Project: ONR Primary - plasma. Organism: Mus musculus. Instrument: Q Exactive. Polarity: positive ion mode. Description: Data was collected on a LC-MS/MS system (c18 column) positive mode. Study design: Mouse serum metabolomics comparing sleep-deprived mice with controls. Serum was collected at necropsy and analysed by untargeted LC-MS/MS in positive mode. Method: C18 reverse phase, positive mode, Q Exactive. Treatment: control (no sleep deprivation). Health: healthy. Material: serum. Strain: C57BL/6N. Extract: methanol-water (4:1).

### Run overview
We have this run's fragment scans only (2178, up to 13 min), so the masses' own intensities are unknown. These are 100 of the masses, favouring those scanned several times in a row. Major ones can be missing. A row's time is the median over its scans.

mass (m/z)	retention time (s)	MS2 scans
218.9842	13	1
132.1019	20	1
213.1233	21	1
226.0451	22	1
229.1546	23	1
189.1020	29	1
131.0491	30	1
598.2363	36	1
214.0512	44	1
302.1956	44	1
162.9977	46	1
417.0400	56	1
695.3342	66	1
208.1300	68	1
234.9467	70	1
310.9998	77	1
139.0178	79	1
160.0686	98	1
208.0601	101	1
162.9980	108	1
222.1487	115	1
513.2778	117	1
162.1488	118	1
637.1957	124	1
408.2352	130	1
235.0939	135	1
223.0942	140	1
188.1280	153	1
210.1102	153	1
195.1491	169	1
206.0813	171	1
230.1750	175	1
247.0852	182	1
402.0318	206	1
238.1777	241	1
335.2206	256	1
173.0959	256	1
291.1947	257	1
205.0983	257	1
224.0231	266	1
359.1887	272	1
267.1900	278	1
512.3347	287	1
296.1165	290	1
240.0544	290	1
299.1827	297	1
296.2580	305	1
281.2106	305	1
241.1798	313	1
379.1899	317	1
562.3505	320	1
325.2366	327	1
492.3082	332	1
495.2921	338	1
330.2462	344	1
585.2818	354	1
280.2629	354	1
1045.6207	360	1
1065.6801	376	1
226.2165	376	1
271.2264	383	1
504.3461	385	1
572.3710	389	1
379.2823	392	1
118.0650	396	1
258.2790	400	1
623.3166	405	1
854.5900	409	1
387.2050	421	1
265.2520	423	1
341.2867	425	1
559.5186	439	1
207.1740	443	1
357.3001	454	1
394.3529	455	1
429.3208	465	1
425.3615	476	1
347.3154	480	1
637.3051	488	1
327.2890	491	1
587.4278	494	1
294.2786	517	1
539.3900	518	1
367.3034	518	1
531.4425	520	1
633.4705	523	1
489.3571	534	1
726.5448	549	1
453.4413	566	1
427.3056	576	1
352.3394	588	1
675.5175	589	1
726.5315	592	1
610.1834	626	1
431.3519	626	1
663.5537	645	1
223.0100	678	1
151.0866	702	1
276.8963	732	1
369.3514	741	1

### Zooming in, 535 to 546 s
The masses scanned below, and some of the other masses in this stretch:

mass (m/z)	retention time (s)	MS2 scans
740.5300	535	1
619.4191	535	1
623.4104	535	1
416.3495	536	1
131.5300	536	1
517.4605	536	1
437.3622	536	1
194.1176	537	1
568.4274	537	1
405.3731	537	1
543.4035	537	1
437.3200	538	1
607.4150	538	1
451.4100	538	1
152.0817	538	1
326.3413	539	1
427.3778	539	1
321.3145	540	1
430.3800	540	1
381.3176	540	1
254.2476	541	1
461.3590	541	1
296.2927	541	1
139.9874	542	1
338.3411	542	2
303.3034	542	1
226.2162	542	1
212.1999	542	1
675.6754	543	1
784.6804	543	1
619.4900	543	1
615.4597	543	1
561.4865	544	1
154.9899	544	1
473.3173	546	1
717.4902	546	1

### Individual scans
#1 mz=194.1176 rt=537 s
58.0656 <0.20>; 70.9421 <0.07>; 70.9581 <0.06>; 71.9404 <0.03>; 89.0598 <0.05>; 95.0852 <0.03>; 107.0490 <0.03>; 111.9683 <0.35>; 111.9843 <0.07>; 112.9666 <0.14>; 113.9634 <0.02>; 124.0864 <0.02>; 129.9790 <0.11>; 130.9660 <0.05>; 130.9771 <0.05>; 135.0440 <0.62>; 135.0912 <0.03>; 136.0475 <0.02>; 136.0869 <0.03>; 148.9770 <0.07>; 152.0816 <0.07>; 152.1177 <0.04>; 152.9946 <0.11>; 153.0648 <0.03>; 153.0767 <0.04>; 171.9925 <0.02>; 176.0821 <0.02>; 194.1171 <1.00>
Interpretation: C11H16NO2+; most likely C11H16NO2 as [M]+. No structure assigned.

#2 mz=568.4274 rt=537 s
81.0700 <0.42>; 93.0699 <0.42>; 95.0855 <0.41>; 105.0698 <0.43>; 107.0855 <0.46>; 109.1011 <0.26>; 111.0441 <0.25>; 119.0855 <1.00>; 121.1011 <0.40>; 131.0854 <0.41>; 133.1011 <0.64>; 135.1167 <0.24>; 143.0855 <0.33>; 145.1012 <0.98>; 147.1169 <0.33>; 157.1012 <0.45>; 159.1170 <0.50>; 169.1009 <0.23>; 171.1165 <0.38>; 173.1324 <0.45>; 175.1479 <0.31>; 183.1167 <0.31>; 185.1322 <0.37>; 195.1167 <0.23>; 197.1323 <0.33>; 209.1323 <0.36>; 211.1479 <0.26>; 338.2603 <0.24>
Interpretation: Fragments with one fitting formula: 173.1324 C13H17+, 171.1165 C13H15+, 169.1009 C13H13+, 159.1170 C12H15+, 157.1012 C12H13+, 147.1169 C11H15+, 145.1012 C11H13+, 143.0855 C11H11+, 135.1167 C10H15+, 133.1011 C10H13+, 131.0854 C10H11+, 121.1011 C9H13+, 119.0855 C9H11+, 111.0441 C6H7O2+, 109.1011 C8H13+, 107.0855 C8H11+, 105.0698 C8H9+, 95.0855 C7H11+, 93.0699 C7H9+, 81.0700 C6H9+. Candidate ion formulas, none certain: C36H59NO2P+ 0.15. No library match.

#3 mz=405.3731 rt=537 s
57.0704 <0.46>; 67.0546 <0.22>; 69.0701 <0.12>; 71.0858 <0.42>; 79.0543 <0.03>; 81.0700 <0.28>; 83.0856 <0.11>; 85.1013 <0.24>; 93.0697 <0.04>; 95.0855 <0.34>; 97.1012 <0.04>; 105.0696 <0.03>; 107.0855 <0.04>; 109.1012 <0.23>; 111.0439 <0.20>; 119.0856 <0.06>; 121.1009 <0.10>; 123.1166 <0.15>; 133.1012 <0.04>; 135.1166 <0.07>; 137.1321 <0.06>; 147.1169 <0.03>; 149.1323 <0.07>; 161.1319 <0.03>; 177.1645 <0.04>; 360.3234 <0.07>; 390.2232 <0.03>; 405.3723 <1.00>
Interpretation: Best ion formula, uncertain: C27H49O2+. (p = 0.76).
Peaks: m/z 405.3723 precursor; m/z 177.1645 C13H21+; m/z 161.1319 C12H17+; m/z 149.1323 C11H17+; m/z 147.1169 C11H15+; m/z 137.1321 C10H17+; m/z 135.1166 C10H15+; m/z 133.1012 C10H13+; m/z 123.1166 C9H15+; m/z 121.1009 C9H13+; m/z 119.0856 C9H11+; m/z 111.0439 C6H7O2+; m/z 109.1012 C8H13+; m/z 107.0855 C8H11+; m/z 105.0696 C8H9+; m/z 97.1012 C7H13+; m/z 95.0855 C7H11+; m/z 93.0697 C7H9+; m/z 85.1013 C6H13+; m/z 83.0856 C6H11+; m/z 81.0700 C6H9+; m/z 79.0543 C6H7+; m/z 71.0858 C5H11+; m/z 69.0701 C5H9+; m/z 67.0546 C5H7+; m/z 57.0704 C4H9+

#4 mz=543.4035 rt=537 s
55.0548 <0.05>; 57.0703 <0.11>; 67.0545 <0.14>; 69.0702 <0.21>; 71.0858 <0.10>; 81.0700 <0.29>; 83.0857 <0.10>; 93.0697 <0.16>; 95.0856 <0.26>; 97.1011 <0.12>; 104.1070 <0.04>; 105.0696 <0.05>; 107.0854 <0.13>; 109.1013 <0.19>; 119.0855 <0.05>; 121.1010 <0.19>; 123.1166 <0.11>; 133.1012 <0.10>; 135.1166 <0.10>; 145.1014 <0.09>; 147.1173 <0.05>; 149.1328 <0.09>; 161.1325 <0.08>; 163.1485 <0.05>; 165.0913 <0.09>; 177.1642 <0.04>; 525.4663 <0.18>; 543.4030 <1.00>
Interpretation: Best ion formula, uncertain: C34H55O5+. (p = 0.89).
Peaks: m/z 543.4030 precursor; m/z 177.1642 C13H21+; m/z 165.0913 C10H13O2+; m/z 163.1485 C12H19+; m/z 161.1325 C12H17+; m/z 149.1328 C11H17+; m/z 147.1173 C11H15+; m/z 145.1014 C11H13+; m/z 135.1166 C10H15+; m/z 133.1012 C10H13+; m/z 123.1166 C9H15+; m/z 121.1010 C9H13+; m/z 119.0855 C9H11+; m/z 109.1013 C8H13+; m/z 107.0854 C8H11+; m/z 105.0696 C8H9+; m/z 97.1011 C7H13+; m/z 95.0856 C7H11+; m/z 93.0697 C7H9+; m/z 83.0857 C6H11+; m/z 81.0700 C6H9+; m/z 71.0858 C5H11+; m/z 69.0702 C5H9+; m/z 67.0545 C5H7+; m/z 57.0703 C4H9+; m/z 55.0548 C4H7+
Chance of each structure for C34H54O5 [M+H]+: CC(C)CCCC(C)C1CCC2C3CC=C4CC(OC(=O)CC5OC(C)(C)OC5=O)CCC4(C)C3CCC12C: 22%; CCOC(=O)C(=CCCC(C)C1CCC2(C)C3=C(CCC12C)C1(C)CCC(O)C(C)(C)C1CC3)C(=O)OCC: 3%; something else: 75%

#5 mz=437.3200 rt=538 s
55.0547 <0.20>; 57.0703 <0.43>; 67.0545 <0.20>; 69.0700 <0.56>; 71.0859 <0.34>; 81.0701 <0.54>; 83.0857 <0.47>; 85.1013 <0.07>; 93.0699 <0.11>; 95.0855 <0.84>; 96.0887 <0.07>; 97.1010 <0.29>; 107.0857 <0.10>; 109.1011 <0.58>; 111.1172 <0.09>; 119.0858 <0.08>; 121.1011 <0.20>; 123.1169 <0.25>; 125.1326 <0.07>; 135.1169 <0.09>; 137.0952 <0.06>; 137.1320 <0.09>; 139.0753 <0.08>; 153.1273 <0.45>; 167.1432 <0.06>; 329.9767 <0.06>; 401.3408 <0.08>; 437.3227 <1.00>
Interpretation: Fragments with one fitting formula: 167.1432 C11H19O+, 153.1273 C10H17O+, 137.1320 C10H17+, 135.1169 C10H15+, 125.1326 C9H17+, 123.1169 C9H15+, 121.1011 C9H13+, 119.0858 C9H11+, 111.1172 C8H15+, 109.1011 C8H13+, 107.0857 C8H11+, 97.1010 C7H13+, 95.0855 C7H11+, 93.0699 C7H9+, 85.1013 C6H13+, 83.0857 C6H11+, 81.0701 C6H9+, 71.0859 C5H11+, 69.0700 C5H9+, 67.0545 C5H7+, 57.0703 C4H9+, 55.0547 C4H7+. Formula: undetermined. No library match.

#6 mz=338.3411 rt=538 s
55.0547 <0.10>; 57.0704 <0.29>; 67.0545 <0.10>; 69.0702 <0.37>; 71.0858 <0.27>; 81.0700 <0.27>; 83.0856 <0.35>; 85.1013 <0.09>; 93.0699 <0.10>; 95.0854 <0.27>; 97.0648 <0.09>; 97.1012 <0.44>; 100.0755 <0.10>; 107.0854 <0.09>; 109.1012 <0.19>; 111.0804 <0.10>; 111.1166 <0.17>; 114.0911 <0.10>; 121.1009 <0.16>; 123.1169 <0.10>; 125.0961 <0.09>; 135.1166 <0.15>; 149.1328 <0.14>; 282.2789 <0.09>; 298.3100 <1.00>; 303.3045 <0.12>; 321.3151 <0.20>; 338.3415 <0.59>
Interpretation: Likely the lipid FA 22:1 amide (C22H43NO, [M+H]+). (p = 0.83).
Peaks: m/z 338.3415 precursor; m/z 321.3151 C22H41O+ (loss of NH3); m/z 303.3045 C22H39+ (loss of H2O + NH3); m/z 298.3100 C19H40NO+ (loss of C3H4); m/z 282.2789 C18H36NO+ (loss of C4H8); m/z 149.1328 C11H17+; m/z 135.1166 C10H15+; m/z 125.0961 C8H13O+; m/z 123.1169 C9H15+; m/z 121.1009 C9H13+; m/z 114.0911 C6H12NO+; m/z 111.1166 C8H15+; m/z 111.0804 C7H11O+; m/z 109.1012 C8H13+; m/z 107.0854 C8H11+; m/z 100.0755 C5H10NO+; m/z 97.1012 C7H13+; m/z 97.0648 C6H9O+; m/z 95.0854 C7H11+; m/z 93.0699 C7H9+; m/z 85.1013 C6H13+; m/z 83.0856 C6H11+; m/z 81.0700 C6H9+; m/z 71.0858 C5H11+; m/z 69.0702 C5H9+; m/z 67.0545 C5H7+; m/z 57.0704 C4H9+; m/z 55.0547 C4H7+

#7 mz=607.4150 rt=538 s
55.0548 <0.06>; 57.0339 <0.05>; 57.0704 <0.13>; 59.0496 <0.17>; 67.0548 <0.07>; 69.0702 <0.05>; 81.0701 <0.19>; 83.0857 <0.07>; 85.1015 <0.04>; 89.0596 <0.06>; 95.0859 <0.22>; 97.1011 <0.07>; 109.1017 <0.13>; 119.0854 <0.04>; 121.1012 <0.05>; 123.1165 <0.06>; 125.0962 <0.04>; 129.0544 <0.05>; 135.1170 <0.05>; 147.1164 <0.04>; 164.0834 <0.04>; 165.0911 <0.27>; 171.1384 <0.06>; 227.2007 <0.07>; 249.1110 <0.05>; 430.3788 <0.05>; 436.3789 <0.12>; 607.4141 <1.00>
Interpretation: Fragments with one fitting formula: 171.1384 C10H19O2+, 147.1164 C11H15+, 135.1170 C10H15+, 125.0962 C8H13O+, 123.1165 C9H15+, 121.1012 C9H13+, 119.0854 C9H11+, 109.1017 C8H13+, 97.1011 C7H13+, 95.0859 C7H11+, 89.0596 C4H9O2+, 85.1015 C6H13+, 83.0857 C6H11+, 81.0701 C6H9+, 69.0702 C5H9+, 67.0548 C5H7+, 59.0496 C3H7O+, 57.0704 C4H9+, 57.0339 C3H5O+, 55.0548 C4H7+. Often a marker: 89.0596 (polyethylene glycol unit); isomers are possible. Candidate ion formulas, none certain: C30H59N2O10+ 0.10. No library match.

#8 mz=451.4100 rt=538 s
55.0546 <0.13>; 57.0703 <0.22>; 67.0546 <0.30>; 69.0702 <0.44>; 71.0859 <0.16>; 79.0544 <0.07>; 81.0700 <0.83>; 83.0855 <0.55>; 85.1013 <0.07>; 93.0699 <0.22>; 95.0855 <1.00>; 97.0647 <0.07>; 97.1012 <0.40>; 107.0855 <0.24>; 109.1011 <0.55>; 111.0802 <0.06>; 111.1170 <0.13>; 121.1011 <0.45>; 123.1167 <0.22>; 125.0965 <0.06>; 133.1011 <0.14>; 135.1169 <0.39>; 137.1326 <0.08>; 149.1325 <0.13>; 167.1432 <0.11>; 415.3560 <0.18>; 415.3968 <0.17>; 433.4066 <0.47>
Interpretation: Fragments with one fitting formula: 167.1432 C11H19O+, 149.1325 C11H17+, 137.1326 C10H17+, 135.1169 C10H15+, 133.1011 C10H13+, 125.0965 C8H13O+, 123.1167 C9H15+, 121.1011 C9H13+, 111.1170 C8H15+, 109.1011 C8H13+, 107.0855 C8H11+, 97.1012 C7H13+, 97.0647 C6H9O+, 95.0855 C7H11+, 93.0699 C7H9+, 85.1013 C6H13+, 83.0855 C6H11+, 81.0700 C6H9+, 79.0544 C6H7+, 71.0859 C5H11+, 69.0702 C5H9+, 67.0546 C5H7+, 57.0703 C4H9+, 55.0546 C4H7+. Formula: undetermined. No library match.

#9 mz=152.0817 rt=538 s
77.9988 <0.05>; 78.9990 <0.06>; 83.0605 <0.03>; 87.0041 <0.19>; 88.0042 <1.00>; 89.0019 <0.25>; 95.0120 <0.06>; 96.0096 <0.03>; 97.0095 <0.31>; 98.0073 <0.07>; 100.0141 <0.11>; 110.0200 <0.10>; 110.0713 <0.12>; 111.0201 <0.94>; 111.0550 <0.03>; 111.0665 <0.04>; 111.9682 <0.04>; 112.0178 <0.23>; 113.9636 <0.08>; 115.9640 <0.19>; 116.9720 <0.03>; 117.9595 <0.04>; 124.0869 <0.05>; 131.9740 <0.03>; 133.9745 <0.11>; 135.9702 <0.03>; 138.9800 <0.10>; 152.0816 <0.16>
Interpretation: Best ion formula, uncertain: C7H10N3O+. The call may need more than this one scan. Much of the strong signal is not assigned to this ion.

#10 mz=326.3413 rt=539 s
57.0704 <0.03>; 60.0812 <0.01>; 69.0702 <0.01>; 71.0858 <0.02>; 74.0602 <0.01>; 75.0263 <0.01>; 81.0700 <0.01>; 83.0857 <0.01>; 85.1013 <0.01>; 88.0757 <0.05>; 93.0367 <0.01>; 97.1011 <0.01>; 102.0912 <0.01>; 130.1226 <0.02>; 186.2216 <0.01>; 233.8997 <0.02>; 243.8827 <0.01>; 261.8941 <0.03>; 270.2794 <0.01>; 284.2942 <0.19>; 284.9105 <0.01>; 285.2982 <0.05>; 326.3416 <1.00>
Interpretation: C21H44NO+; most likely C21H43NO as [M+H]+. No structure assigned. (p = 0.98). Class: Fatty Acyls.
Peaks: m/z 326.3416 precursor; m/z 284.2942 C18H38NO+ (loss of C3H6); m/z 270.2794 C17H36NO+ (loss of C4H8); m/z 186.2216 C12H28N+; m/z 130.1226 C7H16NO+; m/z 102.0912 C5H12NO+; m/z 97.1011 C7H13+; m/z 88.0757 C4H10NO+; m/z 85.1013 C6H13+; m/z 83.0857 C6H11+; m/z 81.0700 C6H9+; m/z 74.0602 C3H8NO+; m/z 71.0858 C5H11+; m/z 69.0702 C5H9+; m/z 60.0812 C3H10N+; m/z 57.0704 C4H9+
Chance of each structure for C21H43NO [M+H]+: N-propyloctadecanamide, CCCCCCCCCCCCCCCCCC(=O)NCCC: 7%; N-propan-2-yloctadecanamide, CCCCCCCCCCCCCCCCCC(=O)NC(C)C: 6%; henicosanamide, CCCCCCCCCCCCCCCCCCCCC(N)=O: 3%; something else: 84%

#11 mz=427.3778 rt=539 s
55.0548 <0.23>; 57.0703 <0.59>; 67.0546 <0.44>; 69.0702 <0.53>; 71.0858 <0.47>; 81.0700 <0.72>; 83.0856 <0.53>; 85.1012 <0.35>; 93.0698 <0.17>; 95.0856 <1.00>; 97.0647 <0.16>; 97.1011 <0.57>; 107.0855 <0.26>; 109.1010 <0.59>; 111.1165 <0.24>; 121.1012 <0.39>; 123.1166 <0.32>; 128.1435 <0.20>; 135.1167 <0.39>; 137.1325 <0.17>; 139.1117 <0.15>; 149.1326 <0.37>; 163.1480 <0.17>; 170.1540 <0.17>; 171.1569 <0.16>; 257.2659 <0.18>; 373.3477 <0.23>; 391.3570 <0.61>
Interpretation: C26H51O4+; most likely C26H50O4 as [M+H]+. No structure assigned. (p = 0.96). Class: Fatty Acyls.
Peaks: m/z 391.3570 C26H47O2+ (loss of 2 H2O); m/z 373.3477 C26H45O+ (loss of 3 H2O); m/z 163.1480 C12H19+; m/z 149.1326 C11H17+; m/z 139.1117 C9H15O+; m/z 137.1325 C10H17+; m/z 135.1167 C10H15+; m/z 123.1166 C9H15+; m/z 121.1012 C9H13+; m/z 111.1165 C8H15+; m/z 109.1010 C8H13+; m/z 107.0855 C8H11+; m/z 97.1011 C7H13+; m/z 97.0647 C6H9O+; m/z 95.0856 C7H11+; m/z 93.0698 C7H9+; m/z 85.1012 C6H13+; m/z 83.0856 C6H11+; m/z 81.0700 C6H9+; m/z 71.0858 C5H11+; m/z 69.0702 C5H9+; m/z 67.0546 C5H7+; m/z 57.0703 C4H9+; m/z 55.0548 C4H7+
Chance of each structure for C26H50O4 [M+H]+: Hexacosanedioate, O=C(O)CCCCCCCCCCCCCCCCCCCCCCCCC(=O)O: 46%; something else: 54%

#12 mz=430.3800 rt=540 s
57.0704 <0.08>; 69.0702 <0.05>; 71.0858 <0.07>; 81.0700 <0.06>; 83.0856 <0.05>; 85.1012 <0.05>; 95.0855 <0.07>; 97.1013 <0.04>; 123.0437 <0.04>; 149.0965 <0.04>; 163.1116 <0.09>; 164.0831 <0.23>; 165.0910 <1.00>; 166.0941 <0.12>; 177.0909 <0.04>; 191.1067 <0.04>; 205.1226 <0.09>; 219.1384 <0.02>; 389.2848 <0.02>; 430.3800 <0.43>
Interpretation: Fragments with one fitting formula: 163.1116 C11H15O+, 95.0855 C7H11+, 81.0700 C6H9+, 71.0858 C5H11+, 57.0704 C4H9+. Candidate ion formulas, none certain: C25H53NO2P+ 0.10. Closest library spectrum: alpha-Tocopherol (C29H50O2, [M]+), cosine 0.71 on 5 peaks; too weak to name it.

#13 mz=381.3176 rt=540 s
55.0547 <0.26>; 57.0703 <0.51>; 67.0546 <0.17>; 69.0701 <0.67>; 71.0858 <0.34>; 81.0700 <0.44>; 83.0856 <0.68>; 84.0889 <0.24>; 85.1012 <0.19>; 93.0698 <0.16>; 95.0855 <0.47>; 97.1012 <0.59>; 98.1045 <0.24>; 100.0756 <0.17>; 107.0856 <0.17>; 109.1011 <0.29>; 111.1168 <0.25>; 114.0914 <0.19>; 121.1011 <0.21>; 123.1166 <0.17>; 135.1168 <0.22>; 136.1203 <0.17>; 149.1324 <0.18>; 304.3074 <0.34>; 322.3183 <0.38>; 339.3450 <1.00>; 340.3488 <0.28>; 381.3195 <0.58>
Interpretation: Fragments with one fitting formula: 149.1324 C11H17+, 135.1168 C10H15+, 123.1166 C9H15+, 121.1011 C9H13+, 114.0914 C6H12NO+, 111.1168 C8H15+, 109.1011 C8H13+, 107.0856 C8H11+, 100.0756 C5H10NO+, 97.1012 C7H13+, 95.0855 C7H11+, 93.0698 C7H9+, 85.1012 C6H13+, 83.0856 C6H11+, 81.0700 C6H9+, 71.0858 C5H11+, 69.0701 C5H9+, 67.0546 C5H7+, 57.0703 C4H9+, 55.0547 C4H7+. Formula: undetermined. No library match.

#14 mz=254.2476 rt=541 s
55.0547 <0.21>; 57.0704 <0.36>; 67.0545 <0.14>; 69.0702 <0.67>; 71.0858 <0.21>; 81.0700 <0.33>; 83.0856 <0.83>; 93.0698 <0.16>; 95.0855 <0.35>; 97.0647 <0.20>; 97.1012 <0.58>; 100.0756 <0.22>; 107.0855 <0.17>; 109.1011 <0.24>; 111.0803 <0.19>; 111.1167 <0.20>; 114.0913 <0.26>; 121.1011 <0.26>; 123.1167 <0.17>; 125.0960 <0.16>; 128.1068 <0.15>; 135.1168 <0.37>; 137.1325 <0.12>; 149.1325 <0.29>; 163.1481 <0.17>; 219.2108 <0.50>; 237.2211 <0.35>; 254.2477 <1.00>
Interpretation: C16H32NO+; most likely C16H31NO as [M+H]+. No structure assigned. (p = 0.75). Class: Fatty Acyls.
Peaks: m/z 254.2477 precursor; m/z 237.2211 C16H29O+ (loss of NH3); m/z 219.2108 C16H27+ (loss of H2O + NH3); m/z 137.1325 C10H17+; m/z 135.1168 C10H15+; m/z 128.1068 C7H14NO+; m/z 125.0960 C8H13O+; m/z 123.1167 C9H15+; m/z 121.1011 C9H13+; m/z 114.0913 C6H12NO+; m/z 111.1167 C8H15+; m/z 111.0803 C7H11O+; m/z 109.1011 C8H13+; m/z 107.0855 C8H11+; m/z 100.0756 C5H10NO+; m/z 97.1012 C7H13+; m/z 97.0647 C6H9O+; m/z 95.0855 C7H11+; m/z 93.0698 C7H9+; m/z 83.0856 C6H11+; m/z 81.0700 C6H9+; m/z 71.0858 C5H11+; m/z 69.0702 C5H9+; m/z 67.0545 C5H7+; m/z 57.0704 C4H9+; m/z 55.0547 C4H7+

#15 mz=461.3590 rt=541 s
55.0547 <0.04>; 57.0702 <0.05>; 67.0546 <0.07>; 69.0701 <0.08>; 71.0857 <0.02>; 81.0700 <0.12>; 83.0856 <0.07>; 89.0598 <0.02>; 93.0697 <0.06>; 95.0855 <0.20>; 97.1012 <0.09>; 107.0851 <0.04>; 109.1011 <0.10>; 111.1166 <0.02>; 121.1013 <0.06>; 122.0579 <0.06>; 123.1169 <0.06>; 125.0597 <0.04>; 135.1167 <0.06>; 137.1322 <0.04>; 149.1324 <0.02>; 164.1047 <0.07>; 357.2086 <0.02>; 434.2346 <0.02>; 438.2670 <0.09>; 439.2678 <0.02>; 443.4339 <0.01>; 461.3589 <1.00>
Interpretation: Best ion formula, uncertain: C27H50NaO4+. (p = 0.50).
Peaks: m/z 461.3589 precursor; m/z 149.1324 C11H17+; m/z 137.1322 C10H17+; m/z 135.1167 C10H15+; m/z 125.0597 C7H9O2+; m/z 123.1169 C9H15+; m/z 121.1013 C9H13+; m/z 111.1166 C8H15+; m/z 109.1011 C8H13+; m/z 107.0851 C8H11+; m/z 97.1012 C7H13+; m/z 95.0855 C7H11+; m/z 93.0697 C7H9+; m/z 83.0856 C6H11+; m/z 81.0700 C6H9+; m/z 71.0857 C5H11+; m/z 69.0701 C5H9+; m/z 67.0546 C5H7+; m/z 57.0702 C4H9+; m/z 55.0547 C4H7+

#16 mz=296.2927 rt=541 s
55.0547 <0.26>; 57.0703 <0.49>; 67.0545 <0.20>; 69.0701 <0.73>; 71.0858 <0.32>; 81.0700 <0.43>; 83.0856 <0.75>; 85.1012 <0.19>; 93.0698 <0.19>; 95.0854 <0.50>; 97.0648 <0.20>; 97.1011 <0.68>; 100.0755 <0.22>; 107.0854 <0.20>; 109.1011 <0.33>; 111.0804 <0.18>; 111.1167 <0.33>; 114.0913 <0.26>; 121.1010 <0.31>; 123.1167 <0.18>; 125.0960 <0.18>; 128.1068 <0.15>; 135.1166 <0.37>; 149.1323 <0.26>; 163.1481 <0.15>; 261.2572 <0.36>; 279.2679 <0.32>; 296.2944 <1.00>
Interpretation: Composition C19H38NO+; not identified further. (p = 1.00). Class: Fatty Acyls.
Peaks: m/z 296.2944 precursor; m/z 279.2679 C19H35O+ (loss of NH3); m/z 261.2572 C19H33+ (loss of H2O + NH3); m/z 149.1323 C11H17+; m/z 135.1166 C10H15+; m/z 128.1068 C7H14NO+; m/z 125.0960 C8H13O+; m/z 123.1167 C9H15+; m/z 121.1010 C9H13+; m/z 114.0913 C6H12NO+; m/z 111.1167 C8H15+; m/z 111.0804 C7H11O+; m/z 109.1011 C8H13+; m/z 107.0854 C8H11+; m/z 100.0755 C5H10NO+; m/z 97.1011 C7H13+; m/z 97.0648 C6H9O+; m/z 95.0854 C7H11+; m/z 93.0698 C7H9+; m/z 85.1012 C6H13+; m/z 83.0856 C6H11+; m/z 81.0700 C6H9+; m/z 71.0858 C5H11+; m/z 69.0701 C5H9+; m/z 67.0545 C5H7+; m/z 57.0703 C4H9+; m/z 55.0547 C4H7+

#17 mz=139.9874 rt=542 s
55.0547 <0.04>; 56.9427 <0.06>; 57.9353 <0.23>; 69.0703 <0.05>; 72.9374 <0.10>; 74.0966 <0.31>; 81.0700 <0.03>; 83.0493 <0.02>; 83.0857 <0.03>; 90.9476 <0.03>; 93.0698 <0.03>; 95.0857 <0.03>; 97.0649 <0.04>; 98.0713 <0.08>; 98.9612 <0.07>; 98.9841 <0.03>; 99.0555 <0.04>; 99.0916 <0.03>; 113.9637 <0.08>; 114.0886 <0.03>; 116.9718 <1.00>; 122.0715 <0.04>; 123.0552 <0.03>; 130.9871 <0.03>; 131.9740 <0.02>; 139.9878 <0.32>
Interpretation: Formula: undetermined. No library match.

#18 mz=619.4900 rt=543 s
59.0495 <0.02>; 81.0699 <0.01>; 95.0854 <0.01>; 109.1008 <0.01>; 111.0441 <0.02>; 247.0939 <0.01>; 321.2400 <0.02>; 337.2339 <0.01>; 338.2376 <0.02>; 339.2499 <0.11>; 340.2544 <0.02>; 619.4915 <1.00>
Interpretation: Best ion formula, uncertain: C36H68NaO6+. A better scan would help confirm this. (p = 0.86).
Peaks: m/z 619.4915 precursor; m/z 339.2499 C18H36NaO4+; m/z 337.2339 C18H34NaO4+; m/z 321.2400 C18H34NaO3+; m/z 111.0441 C6H7O2+; m/z 109.1008 C8H13+; m/z 95.0854 C7H11+; m/z 81.0699 C6H9+; m/z 59.0495 C3H7O+

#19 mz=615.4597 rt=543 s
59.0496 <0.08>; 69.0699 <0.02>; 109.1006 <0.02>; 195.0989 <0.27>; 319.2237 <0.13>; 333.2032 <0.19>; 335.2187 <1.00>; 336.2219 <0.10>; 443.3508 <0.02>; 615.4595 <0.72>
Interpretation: Best ion formula, uncertain: C36H64NaO6+. A better scan would help confirm this. (p = 0.78).
Peaks: m/z 615.4595 precursor; m/z 335.2187 C18H32NaO4+; m/z 333.2032 C18H30NaO4+; m/z 319.2237 C18H32NaO3+; m/z 195.0989 C9H16NaO3+; m/z 59.0496 C3H7O+

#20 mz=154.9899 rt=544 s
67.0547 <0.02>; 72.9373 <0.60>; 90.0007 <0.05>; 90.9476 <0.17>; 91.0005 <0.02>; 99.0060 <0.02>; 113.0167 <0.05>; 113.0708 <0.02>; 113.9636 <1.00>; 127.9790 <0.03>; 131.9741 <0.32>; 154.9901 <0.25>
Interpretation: Reads as inorganic or metal-containing ion. (p = 0.80)

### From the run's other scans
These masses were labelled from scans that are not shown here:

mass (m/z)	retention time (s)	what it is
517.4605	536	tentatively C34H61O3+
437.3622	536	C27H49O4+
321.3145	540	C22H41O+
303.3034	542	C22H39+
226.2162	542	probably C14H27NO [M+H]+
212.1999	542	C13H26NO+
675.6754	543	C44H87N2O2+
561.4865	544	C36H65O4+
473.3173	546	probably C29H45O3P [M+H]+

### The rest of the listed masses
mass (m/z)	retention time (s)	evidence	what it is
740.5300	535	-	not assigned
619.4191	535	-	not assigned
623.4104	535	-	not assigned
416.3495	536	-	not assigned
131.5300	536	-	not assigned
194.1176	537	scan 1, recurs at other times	probably C11H16NO2 [M]+ (perhaps background, or a peak's tail)
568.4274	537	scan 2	not assigned
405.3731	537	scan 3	tentatively C27H49O2+
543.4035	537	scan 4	tentatively C34H55O5+
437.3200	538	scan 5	not assigned
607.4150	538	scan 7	not assigned
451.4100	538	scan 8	not assigned
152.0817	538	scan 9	tentatively C7H10N3O+ (the spectrum may be mixed)
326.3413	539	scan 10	probably C21H43NO [M+H]+
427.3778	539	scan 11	probably C26H50O4 [M+H]+
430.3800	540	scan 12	not assigned
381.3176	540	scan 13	not assigned
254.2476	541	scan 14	probably C16H31NO [M+H]+
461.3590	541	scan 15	tentatively C27H50NaO4+
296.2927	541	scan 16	C19H38NO+
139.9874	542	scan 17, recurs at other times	not assigned (perhaps background, or a peak's tail)
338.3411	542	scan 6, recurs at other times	likely FA 22:1 amide, C22H43NO [M+H]+, usually a lab contaminant (perhaps background, or a peak's tail)
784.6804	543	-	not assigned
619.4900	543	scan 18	tentatively C36H68NaO6+
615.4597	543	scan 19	tentatively C36H64NaO6+
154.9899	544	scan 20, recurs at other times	probably an inorganic or metal-containing ion (perhaps background, or a peak's tail)
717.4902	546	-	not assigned